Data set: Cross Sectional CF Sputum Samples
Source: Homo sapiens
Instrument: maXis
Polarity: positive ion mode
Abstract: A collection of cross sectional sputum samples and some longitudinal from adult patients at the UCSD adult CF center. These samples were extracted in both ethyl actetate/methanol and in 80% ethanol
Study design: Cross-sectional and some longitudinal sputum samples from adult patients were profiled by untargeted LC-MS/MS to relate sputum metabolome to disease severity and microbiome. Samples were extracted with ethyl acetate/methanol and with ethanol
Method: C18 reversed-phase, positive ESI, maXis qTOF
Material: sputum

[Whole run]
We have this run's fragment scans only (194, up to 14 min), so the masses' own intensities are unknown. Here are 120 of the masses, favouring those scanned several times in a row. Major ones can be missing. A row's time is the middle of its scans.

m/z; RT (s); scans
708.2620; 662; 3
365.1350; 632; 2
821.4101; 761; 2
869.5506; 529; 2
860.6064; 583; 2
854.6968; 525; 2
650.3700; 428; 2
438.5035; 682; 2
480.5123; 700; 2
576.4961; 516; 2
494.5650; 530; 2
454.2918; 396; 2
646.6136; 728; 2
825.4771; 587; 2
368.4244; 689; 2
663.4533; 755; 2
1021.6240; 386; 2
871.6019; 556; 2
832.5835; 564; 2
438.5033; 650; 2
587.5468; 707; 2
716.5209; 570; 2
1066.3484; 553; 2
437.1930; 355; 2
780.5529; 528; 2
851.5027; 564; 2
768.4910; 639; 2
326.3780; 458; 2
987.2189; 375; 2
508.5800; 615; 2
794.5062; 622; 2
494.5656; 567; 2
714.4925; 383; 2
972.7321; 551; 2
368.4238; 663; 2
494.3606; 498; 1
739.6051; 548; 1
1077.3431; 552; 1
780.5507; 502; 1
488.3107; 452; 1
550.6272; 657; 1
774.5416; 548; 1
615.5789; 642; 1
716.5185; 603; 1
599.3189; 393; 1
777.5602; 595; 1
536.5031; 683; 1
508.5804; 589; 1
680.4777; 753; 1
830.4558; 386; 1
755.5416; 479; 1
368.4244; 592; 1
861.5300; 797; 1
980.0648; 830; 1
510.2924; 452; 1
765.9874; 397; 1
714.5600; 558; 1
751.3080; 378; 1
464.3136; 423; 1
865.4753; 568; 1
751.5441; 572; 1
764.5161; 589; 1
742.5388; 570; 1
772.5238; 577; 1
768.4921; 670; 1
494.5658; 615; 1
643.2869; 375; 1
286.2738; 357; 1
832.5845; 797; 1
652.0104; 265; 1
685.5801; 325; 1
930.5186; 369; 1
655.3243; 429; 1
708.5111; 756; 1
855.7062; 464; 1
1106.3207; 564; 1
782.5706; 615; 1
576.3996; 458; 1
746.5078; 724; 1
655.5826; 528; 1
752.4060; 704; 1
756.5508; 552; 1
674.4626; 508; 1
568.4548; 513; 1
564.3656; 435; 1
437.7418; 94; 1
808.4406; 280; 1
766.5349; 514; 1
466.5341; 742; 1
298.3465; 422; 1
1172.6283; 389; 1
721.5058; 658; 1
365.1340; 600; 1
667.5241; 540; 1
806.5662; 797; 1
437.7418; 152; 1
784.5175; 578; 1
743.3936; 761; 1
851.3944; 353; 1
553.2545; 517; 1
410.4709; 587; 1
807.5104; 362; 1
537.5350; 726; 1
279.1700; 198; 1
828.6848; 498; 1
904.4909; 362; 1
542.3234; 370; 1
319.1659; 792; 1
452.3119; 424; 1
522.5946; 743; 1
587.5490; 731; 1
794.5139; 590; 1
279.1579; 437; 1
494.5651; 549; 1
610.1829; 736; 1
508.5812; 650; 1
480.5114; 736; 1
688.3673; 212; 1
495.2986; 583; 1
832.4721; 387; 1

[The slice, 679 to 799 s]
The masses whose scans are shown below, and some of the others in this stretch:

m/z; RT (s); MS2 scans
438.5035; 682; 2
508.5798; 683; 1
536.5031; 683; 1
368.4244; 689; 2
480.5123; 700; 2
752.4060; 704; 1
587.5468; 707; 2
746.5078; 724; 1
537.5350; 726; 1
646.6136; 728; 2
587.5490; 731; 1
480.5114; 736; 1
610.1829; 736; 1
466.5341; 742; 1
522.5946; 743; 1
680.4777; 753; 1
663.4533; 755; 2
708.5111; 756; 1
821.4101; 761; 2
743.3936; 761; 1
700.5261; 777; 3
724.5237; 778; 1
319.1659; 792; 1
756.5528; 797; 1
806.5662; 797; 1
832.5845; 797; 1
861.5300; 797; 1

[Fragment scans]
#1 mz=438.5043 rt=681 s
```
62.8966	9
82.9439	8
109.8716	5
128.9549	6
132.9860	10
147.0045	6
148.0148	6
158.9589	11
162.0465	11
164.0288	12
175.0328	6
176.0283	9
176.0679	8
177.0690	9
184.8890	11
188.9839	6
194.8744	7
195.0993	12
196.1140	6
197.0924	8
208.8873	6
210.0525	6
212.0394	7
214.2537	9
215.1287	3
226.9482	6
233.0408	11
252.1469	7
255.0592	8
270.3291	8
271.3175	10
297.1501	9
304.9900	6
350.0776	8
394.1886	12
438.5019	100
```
Ion formula probably C30H64N+. A better scan would help confirm this.

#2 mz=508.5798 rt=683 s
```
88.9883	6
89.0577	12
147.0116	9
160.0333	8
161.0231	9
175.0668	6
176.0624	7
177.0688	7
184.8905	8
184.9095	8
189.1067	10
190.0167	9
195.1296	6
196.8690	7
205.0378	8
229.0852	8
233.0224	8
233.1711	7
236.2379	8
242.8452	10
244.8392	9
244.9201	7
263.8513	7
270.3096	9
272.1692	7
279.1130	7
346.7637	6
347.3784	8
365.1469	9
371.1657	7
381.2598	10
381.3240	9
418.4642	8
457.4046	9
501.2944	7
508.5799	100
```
Ion formula probably C35H74N+. A better scan would help confirm this.

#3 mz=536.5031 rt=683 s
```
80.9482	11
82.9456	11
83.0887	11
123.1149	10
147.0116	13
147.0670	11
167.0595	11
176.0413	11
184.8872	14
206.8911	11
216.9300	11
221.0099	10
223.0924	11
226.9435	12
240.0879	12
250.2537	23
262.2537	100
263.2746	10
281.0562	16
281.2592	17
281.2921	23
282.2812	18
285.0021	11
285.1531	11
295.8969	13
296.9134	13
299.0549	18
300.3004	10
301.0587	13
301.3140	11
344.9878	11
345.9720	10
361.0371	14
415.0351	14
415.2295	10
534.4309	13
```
Tentatively the lipid Cer 34:2;O2 (C34H65NO3, [M+H]+). Some main peaks are unassigned, so the spectrum may be mixed.

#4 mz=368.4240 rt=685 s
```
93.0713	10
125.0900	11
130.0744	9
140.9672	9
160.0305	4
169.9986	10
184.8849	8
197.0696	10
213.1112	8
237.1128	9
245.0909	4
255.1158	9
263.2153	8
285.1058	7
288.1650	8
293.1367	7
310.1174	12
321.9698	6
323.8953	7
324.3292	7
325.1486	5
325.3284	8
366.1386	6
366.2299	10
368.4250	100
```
Ion formula probably C25H54N+. A better scan would help confirm this.

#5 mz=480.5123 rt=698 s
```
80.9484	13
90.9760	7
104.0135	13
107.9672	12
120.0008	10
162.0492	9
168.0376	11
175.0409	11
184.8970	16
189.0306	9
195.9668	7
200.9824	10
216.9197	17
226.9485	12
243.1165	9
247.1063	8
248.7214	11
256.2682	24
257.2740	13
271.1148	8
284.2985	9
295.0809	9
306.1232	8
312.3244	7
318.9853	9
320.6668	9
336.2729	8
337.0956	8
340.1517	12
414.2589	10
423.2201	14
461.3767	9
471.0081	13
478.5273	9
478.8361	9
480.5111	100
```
Ion formula probably C32H66NO+. A better scan would help confirm this. Some main peaks are unassigned, so the spectrum may be mixed.

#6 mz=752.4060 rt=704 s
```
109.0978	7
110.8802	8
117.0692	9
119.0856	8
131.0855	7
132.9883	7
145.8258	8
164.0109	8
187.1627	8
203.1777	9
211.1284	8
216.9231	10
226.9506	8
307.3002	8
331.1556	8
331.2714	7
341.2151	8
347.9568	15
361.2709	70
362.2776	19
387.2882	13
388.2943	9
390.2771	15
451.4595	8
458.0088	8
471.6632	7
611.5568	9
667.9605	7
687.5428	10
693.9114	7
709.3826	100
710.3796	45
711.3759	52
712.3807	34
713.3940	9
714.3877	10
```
Small ions: 131.0855 C10H11+, 119.0856 C9H11+, 117.0692 C9H9+. No formula scored well. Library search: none.

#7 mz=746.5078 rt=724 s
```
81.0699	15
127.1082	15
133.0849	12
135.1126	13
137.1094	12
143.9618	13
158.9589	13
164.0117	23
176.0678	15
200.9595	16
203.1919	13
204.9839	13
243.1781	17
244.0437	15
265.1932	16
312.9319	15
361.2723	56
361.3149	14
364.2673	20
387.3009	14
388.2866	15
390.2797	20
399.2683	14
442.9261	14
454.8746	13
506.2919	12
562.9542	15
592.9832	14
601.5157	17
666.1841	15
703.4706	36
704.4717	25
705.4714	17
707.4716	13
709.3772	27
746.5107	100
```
Small ions: 135.1126 C5H15N2O2+, 81.0699 C6H9+. No formula scored well. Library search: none.

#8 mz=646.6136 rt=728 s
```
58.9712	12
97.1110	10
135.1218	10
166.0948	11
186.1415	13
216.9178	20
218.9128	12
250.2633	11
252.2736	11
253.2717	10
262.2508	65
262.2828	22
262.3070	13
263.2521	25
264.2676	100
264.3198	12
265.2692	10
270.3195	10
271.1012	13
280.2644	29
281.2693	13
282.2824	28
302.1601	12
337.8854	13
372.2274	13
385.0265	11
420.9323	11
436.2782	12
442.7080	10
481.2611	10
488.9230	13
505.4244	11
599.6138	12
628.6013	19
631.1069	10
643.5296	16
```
Likely formula C42H79NO3 ([M+H]+, ion C42H80NO3+). Some main peaks are unassigned, so the spectrum may be mixed.

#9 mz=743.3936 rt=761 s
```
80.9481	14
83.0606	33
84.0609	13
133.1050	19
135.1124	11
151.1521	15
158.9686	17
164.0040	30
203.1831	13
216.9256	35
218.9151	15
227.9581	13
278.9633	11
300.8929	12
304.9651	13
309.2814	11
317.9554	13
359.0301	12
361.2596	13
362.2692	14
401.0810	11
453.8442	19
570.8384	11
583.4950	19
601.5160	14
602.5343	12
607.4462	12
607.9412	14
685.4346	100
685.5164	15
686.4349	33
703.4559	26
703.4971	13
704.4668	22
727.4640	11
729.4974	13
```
Small ions: 135.1124 C5H15N2O2+, 83.0606 C4H7N2+. No formula scored well. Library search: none.

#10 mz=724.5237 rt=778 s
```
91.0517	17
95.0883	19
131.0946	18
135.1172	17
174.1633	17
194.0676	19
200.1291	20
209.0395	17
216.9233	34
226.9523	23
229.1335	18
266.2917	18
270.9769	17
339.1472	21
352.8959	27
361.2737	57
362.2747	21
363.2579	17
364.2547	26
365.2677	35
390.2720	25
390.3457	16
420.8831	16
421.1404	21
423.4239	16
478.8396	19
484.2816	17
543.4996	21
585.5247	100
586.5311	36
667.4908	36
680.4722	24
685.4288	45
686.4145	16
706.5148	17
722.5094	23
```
Ion formula probably C41H75NO7P+.

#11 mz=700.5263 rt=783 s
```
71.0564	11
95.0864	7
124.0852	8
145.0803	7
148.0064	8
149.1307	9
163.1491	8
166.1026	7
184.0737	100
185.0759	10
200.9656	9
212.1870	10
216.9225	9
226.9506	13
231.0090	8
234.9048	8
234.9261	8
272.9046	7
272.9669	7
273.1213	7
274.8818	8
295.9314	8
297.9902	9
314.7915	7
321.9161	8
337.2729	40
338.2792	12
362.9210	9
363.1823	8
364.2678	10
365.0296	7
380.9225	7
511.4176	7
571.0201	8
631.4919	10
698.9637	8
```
Ion formula probably C39H75NO7P+. Likely class: Glycerophospholipids.
Assigned peaks:
337.2729 C21H37O3+
163.1491 C12H19+
95.0864 C7H11+

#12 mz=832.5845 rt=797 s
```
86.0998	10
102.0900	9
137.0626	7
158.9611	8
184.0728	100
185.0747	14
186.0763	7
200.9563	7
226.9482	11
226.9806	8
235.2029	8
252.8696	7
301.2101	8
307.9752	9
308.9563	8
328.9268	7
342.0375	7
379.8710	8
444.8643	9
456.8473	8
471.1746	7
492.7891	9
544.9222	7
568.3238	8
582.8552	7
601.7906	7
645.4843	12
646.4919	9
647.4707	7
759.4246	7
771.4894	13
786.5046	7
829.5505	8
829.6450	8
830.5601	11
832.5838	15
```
Lipid: PC 40:7 (C48H82NO8P, [M+H]+).
Assigned peaks:
832.5838 C48H83NO8P+ precursor
645.4843 C36H70O7P+ (C12H13NO lost)

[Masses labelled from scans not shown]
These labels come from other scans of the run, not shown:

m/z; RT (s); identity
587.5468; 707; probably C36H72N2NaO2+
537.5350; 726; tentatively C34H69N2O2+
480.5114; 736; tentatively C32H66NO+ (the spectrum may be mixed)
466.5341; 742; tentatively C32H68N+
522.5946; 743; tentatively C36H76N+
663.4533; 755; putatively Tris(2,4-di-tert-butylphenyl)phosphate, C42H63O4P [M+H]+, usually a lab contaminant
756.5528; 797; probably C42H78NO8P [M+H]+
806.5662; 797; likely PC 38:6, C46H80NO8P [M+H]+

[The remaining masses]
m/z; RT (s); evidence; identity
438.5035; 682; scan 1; tentatively C30H64N+
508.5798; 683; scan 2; tentatively C35H74N+
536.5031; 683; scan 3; tentatively Cer 34:2;O2, C34H65NO3 [M+H]+ (the spectrum may be mixed)
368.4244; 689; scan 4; tentatively C25H54N+
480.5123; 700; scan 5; tentatively C32H66NO+ (the spectrum may be mixed)
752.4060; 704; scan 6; not assigned
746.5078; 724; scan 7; not assigned
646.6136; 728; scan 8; probably C42H79NO3 [M+H]+ (the spectrum may be mixed)
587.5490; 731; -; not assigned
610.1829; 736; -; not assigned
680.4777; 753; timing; probably [M+NH4]+ of the molecule that gives 663.4533 (putatively Tris(2,4-di-tert-butylphenyl)phosphate), usually a lab contaminant
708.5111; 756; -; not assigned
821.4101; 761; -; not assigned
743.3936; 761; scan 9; not assigned
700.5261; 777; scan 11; tentatively C39H75NO7P+
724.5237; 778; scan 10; tentatively C41H75NO7P+
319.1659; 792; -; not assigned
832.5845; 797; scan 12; PC 40:7, C48H82NO8P [M+H]+
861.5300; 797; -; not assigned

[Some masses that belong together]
- At 755 s, 2 masses probably come from one molecule, putatively Tris(2,4-di-tert-butylphenyl)phosphate (C42H63O4P), usually a lab contaminant: 663.4533 [M+H]+ and 680.4777 [M+NH4]+.